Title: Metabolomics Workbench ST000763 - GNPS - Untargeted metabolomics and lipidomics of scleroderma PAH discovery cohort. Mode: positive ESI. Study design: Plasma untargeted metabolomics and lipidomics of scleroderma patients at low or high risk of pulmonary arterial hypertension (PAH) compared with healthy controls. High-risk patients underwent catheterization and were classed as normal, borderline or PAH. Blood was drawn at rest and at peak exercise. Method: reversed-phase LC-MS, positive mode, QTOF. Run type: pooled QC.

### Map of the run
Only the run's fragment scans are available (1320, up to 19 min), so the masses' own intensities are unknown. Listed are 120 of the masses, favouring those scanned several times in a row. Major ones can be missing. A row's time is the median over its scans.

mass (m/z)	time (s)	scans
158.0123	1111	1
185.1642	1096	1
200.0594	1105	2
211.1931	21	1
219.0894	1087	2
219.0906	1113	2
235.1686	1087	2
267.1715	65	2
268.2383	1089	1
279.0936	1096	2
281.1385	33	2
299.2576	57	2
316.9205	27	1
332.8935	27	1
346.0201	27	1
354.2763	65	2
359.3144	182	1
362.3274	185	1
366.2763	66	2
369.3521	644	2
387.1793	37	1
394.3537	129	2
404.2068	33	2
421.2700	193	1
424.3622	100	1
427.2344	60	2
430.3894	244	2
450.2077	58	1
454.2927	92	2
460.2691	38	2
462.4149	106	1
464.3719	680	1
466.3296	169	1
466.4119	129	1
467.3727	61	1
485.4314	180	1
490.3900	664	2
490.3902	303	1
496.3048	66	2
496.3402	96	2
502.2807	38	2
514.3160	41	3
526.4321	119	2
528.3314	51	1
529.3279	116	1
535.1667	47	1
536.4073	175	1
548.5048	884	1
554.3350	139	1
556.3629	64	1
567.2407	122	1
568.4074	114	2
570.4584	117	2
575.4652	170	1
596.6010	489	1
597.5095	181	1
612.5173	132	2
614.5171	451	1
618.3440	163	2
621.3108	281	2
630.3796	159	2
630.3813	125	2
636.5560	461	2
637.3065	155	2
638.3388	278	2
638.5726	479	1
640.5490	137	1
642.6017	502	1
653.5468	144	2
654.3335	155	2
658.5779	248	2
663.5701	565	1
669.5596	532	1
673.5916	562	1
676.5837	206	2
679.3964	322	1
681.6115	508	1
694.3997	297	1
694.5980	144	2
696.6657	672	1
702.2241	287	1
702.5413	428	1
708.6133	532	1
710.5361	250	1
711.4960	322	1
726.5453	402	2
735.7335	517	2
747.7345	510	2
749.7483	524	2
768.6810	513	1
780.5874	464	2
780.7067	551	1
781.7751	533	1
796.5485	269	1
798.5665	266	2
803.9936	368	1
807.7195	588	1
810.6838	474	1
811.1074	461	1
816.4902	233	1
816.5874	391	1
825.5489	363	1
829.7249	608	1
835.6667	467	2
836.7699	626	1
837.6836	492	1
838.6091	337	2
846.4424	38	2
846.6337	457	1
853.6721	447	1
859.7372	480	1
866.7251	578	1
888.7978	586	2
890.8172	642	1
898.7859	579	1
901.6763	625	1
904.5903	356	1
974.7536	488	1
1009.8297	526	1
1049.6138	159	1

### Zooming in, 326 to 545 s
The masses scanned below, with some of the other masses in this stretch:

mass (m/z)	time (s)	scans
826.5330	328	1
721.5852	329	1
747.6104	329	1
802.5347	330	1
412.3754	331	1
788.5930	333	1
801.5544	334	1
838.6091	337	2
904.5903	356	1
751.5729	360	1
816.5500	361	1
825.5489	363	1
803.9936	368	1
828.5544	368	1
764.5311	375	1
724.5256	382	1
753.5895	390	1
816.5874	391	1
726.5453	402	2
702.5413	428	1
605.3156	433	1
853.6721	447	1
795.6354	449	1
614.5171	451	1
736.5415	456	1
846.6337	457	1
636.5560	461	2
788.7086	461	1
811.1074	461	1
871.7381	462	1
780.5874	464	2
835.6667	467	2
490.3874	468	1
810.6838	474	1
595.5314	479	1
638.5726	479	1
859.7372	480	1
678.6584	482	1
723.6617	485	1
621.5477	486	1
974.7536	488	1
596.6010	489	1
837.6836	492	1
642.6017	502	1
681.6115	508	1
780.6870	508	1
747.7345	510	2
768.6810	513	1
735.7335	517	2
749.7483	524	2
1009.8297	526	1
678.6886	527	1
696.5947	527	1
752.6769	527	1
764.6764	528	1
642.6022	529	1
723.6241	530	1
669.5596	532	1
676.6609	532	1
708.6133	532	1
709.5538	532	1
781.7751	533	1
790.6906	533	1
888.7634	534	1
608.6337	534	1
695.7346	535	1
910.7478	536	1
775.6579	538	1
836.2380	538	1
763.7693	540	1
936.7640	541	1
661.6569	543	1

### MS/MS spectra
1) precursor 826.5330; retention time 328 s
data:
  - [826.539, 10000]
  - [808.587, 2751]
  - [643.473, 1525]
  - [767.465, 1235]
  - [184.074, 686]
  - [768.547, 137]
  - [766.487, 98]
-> Composition C46H78NNaO8P+; not identified further. Confidence 0.99. Likely class: Glycerophospholipids.
Annotated peaks:
767.465 = C43H69NaO8P+ loss of C3H9N
826.539 = C46H78NNaO8P+ precursor

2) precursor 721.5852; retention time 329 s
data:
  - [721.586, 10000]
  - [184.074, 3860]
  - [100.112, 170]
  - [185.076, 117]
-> Likely formula C39H81N2O7P ([M+H]+, ion C39H82N2O7P+). Confidence 0.84.
Annotated peaks:
100.112 = C6H14N+
184.074 = C5H15NO4P+
721.586 = C39H82N2O7P+ precursor

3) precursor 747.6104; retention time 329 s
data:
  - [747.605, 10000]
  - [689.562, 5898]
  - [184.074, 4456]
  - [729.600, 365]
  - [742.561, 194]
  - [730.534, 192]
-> Tentative formulas, best first: C41H83N2O9+ 0.55. The first would be C41H82N2O9 as [M+H]+. Assuming C41H83N2O9+: assigned product ions: 729.600 C41H81N2O8+, 689.562 C39H77O9+.

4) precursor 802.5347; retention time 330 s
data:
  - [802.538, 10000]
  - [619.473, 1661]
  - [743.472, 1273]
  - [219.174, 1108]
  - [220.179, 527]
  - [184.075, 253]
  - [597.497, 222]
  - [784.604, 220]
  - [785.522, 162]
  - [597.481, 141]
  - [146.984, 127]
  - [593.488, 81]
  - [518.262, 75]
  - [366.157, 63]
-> Probably PC 36:5, C44H78NO8P, as [M+Na]+. Confidence 0.81.
Annotated peaks:
146.984 = C4H4O4P+
184.075 = C12H10NO+
219.174 = C13H24NaO+
802.538 = C44H78NNaO8P+ precursor

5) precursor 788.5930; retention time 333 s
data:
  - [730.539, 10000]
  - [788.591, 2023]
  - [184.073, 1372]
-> Ion formula probably C42H83N3O8P+. Confidence 0.58.
Annotated peaks:
184.073 = C5H15NO4P+
730.539 = C40H77NO8P+ loss of C2H6N2
788.591 = C42H83N3O8P+ precursor
Chance of each structure for C42H82N3O8P [M+H]+:
CCCCCCCCCCCCCCCC(=O)OCC(COP(=O)([O-])OCC[N+](C)(C)C)OC(=O)CCCCCCCCCCCCC1(CCCC)N=N1 0.14
CCCCCCCCCCCCCCCCCC(=O)OCC(COP(=O)([O-])OCC[N+](C)(C)C)OC(=O)CCCCCCCCCCC1(CCCC)N=N1 0.05
CCCCCCCCCCCCCCCCCC(=O)OCC(COP(=O)([O-])OCC[N+](C)(C)C)OC(=O)CCCCC1(CCCCCCCCCC)N=N1 0.03
not listed 0.78

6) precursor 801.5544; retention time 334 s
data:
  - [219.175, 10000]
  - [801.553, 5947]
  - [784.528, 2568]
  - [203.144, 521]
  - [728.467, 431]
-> Tentatively Irganox 3114, CC(C)(C)c1cc(Cn2c(=O)n(Cc3cc(C(C)(C)C)c(O)c(C(C)(C)C)c3)c(=O)n(Cc3cc(C(C)(C)C)c(O)c(C(C)(C)C)c3)c2=O)cc(C(C)(C)C)c1O (C48H69N3O6, [M+NH4]+). Confidence 0.66. Likely class: Benzene and substituted derivatives.
Annotated peaks:
203.144 = C14H19O+
219.175 = C15H23O+
728.467 = C44H62N3O6+ loss of C4H11N
784.528 = C48H70N3O6+ loss of NH3
801.553 = C48H73N4O6+ precursor
Chance of each structure for C48H69N3O6 [M+NH4]+:
Irganox 3114, CC(C)(C)c1cc(Cn2c(=O)n(Cc3cc(C(C)(C)C)c(O)c(C(C)(C)C)c3)c(=O)n(Cc3cc(C(C)(C)C)c(O)c(C(C)(C)C)c3)c2=O)cc(C(C)(C)C)c1O 0.66
not listed 0.34

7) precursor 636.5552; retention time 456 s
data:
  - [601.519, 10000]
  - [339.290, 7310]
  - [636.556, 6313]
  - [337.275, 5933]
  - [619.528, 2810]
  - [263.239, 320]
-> The fragments point to diacylglycerol: DG 18:1_18:2, C39H70O5, [M+NH4]+. Chain lengths come from the fragments; sn-positions and double-bond positions are open.
Annotated peaks:
337.275 = C21H37O3+
339.290 = C21H39O3+
601.519 = C39H69O4+ loss of H2O + NH3
619.528 = C39H71O5+ loss of NH3
636.556 = C39H74NO5+ precursor

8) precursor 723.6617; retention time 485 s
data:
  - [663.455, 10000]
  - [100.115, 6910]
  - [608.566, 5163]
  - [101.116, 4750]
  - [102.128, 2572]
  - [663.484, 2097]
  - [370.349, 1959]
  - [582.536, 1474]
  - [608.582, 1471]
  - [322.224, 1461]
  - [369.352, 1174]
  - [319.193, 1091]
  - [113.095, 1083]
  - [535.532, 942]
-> Ion formula probably C44H87N2O5+. Another ion of the same compound would help confirm this.

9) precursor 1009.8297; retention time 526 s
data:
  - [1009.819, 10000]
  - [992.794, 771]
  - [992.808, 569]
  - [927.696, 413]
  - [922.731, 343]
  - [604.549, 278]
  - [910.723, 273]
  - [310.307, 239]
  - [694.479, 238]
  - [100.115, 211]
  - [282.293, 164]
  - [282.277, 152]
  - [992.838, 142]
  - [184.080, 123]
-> Ion formula probably C59H114N2O8P+.

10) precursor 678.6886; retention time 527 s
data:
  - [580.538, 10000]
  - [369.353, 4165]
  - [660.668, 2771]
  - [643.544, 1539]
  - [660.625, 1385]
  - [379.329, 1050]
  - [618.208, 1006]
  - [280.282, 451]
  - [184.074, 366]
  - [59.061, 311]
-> Likely inorganic or metal-containing ion. This scan alone may not settle the call. Confidence 0.75.

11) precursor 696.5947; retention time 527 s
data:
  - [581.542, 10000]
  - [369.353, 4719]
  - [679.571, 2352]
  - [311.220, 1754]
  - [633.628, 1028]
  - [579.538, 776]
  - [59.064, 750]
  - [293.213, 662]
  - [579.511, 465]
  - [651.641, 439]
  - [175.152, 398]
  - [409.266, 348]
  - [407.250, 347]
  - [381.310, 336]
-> Composition C45H78NO4+; not identified further. This scan alone may not settle the call.

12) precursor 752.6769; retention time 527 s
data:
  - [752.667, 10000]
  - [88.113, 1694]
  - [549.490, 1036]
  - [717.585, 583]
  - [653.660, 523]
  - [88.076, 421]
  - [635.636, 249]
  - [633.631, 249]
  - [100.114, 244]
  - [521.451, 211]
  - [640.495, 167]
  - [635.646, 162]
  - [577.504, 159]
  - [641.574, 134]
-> Low-mass fragments fit 88.113 C5H14N+, 88.076 C4H10NO+.

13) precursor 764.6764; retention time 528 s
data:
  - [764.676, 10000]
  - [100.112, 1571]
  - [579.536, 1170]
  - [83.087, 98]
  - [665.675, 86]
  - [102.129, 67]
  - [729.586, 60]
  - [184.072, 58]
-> Low-mass fragments fit 100.112 C6H14N+, 83.087 C6H11+.

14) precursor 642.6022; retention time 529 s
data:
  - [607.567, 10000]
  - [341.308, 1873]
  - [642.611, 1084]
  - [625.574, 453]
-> Ion formula probably C39H80NO5+.
Annotated peaks:
341.308 = C21H41O3+
607.567 = C39H75O4+ loss of H2O + NH3
642.611 = C39H80NO5+ precursor

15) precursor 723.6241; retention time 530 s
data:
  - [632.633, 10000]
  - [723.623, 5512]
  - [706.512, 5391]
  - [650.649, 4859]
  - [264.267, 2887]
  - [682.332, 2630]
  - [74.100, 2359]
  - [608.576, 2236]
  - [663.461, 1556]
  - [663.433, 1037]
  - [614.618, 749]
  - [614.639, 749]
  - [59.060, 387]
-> Composition C43H83N2O6+; not identified further. Another ion of the same compound would help confirm this.

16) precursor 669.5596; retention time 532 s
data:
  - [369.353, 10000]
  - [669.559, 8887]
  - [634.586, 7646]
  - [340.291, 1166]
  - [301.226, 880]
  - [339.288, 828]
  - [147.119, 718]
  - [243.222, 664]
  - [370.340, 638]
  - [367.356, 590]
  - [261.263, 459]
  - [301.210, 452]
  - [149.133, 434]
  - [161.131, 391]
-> Likely formula C47H72O2 ([M+H]+, ion C47H73O2+). This scan alone may not settle the call. Confidence 0.72.
Annotated peaks:
149.133 = C11H17+
367.356 = C24H47O2+
369.353 = C27H45+
669.559 = C47H73O2+ precursor
Chance of each structure for C47H72O2 [M+H]+:
CC(C=CC1=C(C)CCCC1(C)C)=CC=CC(C)=CC(=O)OC1CCC2(C)C(=CCC3C2CCC2(C)C(C(C)CCCC(C)C)CCC32)C1 0.18
CC(C=CC1=C(C)CCCC1(C)C)=CC=CC(C)=CC(=O)OC1CCC2(C)C(=CCC3C4CC(C(C)CCCC(C)C)CC4(C)CCC32)C1 0.08
not listed 0.74

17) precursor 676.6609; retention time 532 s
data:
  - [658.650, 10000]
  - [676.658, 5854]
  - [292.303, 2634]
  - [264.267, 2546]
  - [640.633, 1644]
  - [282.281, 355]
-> Tentatively the lipid Cer 44:2;O2 (C44H85NO3, [M+H]+). This scan alone may not settle the call. Confidence 0.89.
Annotated peaks:
658.650 = C44H84NO2+ loss of H2O
676.658 = C44H86NO3+ precursor

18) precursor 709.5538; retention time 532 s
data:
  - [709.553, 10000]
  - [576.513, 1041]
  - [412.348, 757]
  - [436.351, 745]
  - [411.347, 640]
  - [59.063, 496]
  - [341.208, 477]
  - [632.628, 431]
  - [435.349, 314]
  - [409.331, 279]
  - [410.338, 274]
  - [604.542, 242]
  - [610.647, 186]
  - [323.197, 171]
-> Ion formula probably C47H74NaO3+. Another ion of the same compound would help confirm this.

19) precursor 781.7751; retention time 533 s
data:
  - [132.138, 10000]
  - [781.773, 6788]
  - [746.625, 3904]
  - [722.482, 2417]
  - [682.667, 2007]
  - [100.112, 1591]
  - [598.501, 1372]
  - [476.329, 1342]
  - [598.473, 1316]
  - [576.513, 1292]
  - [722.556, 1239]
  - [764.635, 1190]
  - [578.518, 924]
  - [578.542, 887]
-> Low-mass fragments fit 132.138 C7H18NO+, 100.112 C6H14N+.

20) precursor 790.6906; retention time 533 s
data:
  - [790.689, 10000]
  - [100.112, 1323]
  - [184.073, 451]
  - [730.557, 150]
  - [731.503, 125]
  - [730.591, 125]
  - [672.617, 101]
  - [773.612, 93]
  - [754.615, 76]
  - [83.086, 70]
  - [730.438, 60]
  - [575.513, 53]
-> Low-mass fragments fit 100.112 C6H14N+, 83.086 C6H11+.

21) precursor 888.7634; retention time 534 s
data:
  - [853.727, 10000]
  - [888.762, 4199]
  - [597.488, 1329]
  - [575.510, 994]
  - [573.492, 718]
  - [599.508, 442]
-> Likely formula C55H98O7 ([M+NH4]+, ion C55H102NO7+). Confidence 0.98. Likely class: Glycerolipids.
Annotated peaks:
573.492 = C37H65O4+
599.508 = C39H67O4+
853.727 = C55H97O6+ loss of H2O + NH3
888.762 = C55H102NO7+ precursor

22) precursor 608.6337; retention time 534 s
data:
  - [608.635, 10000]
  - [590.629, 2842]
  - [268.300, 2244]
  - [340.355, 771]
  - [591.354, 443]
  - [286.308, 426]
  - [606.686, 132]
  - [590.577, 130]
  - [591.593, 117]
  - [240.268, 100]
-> Ion formula probably C40H82NO2+. This scan alone may not settle the call.

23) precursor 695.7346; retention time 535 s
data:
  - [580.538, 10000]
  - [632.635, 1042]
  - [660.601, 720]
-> Likely inorganic or metal-containing ion. Confidence 0.80.

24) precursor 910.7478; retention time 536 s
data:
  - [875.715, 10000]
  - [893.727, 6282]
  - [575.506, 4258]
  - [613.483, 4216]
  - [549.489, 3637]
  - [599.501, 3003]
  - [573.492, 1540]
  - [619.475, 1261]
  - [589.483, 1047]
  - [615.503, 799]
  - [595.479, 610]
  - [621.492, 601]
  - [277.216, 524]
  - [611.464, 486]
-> Likely formula C57H96O7 ([M+NH4]+, ion C57H100NO7+). Confidence 0.94. Likely class: Glycerolipids.
Annotated peaks:
277.216 = C18H29O2+
549.489 = C35H65O4+
575.506 = C37H67O4+
589.483 = C37H65O5+
613.483 = C39H65O5+
615.503 = C39H67O5+
621.492 = C41H65O4+
875.715 = C57H95O6+ loss of H2O + NH3
893.727 = C57H97O7+ loss of NH3

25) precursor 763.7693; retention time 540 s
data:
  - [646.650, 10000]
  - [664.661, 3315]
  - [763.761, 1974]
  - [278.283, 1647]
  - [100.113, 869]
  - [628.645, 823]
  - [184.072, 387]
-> Likely formula C49H95NO3 ([M+NH4]+, ion C49H99N2O3+). Confidence 0.75.
Annotated peaks:
100.113 = C6H14N+
646.650 = C43H84NO2+
664.661 = C43H86NO3+ loss of C6H13N
763.761 = C49H99N2O3+ precursor

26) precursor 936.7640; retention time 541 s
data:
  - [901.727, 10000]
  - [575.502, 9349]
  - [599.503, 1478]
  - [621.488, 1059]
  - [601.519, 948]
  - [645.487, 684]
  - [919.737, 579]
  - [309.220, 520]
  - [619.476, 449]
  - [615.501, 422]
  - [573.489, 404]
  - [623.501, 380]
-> Ion formula probably C59H102NO7+.
Annotated peaks:
573.489 = C37H65O4+
575.502 = C37H67O4+
599.503 = C39H67O4+
601.519 = C39H69O4+
615.501 = C39H67O5+
619.476 = C41H63O4+
621.488 = C41H65O4+
901.727 = C59H97O6+ loss of H2O + NH3
919.737 = C59H99O7+ loss of NH3

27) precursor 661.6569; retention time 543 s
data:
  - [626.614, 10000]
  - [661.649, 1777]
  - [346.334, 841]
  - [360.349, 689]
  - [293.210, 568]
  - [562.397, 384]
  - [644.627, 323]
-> Likely inorganic or metal-containing ion. Confidence 0.80.

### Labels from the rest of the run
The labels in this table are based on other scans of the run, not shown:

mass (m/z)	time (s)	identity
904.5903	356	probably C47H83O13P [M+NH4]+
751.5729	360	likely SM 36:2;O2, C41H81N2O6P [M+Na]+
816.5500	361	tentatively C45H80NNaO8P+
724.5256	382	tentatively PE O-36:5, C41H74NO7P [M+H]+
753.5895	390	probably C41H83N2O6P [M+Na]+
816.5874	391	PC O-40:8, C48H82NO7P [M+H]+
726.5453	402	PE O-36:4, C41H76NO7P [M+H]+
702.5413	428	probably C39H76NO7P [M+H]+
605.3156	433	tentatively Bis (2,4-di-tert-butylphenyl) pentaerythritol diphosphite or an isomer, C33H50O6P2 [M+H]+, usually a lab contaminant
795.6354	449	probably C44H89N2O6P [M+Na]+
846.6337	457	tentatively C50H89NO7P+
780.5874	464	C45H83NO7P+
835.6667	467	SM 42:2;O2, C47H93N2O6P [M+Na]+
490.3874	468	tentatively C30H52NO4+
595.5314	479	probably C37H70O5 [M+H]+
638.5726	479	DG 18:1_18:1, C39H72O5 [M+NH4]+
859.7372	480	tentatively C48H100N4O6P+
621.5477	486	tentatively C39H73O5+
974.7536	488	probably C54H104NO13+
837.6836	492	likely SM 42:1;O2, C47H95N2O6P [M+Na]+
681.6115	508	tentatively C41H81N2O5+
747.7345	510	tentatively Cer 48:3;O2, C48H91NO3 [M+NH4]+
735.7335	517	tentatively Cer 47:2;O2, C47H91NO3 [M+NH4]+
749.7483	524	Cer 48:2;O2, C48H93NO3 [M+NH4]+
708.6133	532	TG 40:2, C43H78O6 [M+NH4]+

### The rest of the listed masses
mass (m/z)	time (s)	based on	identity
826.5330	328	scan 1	C46H78NNaO8P+
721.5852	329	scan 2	probably C39H81N2O7P [M+H]+
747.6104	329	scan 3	not assigned
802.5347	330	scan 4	likely PC 36:5, C44H78NO8P [M+Na]+
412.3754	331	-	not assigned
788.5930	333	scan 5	tentatively C42H83N3O8P+
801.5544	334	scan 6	tentatively Irganox 3114, C48H69N3O6 [M+NH4]+, usually a lab contaminant
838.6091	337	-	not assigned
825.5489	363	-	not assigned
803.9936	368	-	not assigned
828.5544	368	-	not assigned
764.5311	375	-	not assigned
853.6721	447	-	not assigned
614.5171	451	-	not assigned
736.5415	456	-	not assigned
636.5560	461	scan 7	DG 18:1_18:2, C39H70O5 [M+NH4]+
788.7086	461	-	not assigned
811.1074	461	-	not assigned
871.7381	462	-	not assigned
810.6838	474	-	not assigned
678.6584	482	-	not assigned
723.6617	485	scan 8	tentatively C44H87N2O5+
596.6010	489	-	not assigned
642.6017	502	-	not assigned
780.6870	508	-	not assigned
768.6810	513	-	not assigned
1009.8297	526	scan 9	tentatively C59H114N2O8P+
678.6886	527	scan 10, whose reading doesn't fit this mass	not assigned
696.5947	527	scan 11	probably C45H78NO4+
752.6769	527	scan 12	not assigned
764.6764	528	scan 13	not assigned
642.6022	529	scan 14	tentatively C39H80NO5+
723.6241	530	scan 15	probably C43H83N2O6+
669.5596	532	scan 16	probably C47H72O2 [M+H]+
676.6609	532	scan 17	tentatively Cer 44:2;O2, C44H85NO3 [M+H]+
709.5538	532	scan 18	tentatively C47H74NaO3+
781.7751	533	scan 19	not assigned
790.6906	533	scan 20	not assigned
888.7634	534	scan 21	probably C55H98O7 [M+NH4]+
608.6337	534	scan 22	tentatively C40H82NO2+
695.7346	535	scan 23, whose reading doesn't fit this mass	not assigned
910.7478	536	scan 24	probably C57H96O7 [M+NH4]+
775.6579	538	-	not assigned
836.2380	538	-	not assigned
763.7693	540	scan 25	probably C49H95NO3 [M+NH4]+
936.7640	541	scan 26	tentatively C59H102NO7+
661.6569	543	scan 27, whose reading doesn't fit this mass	not assigned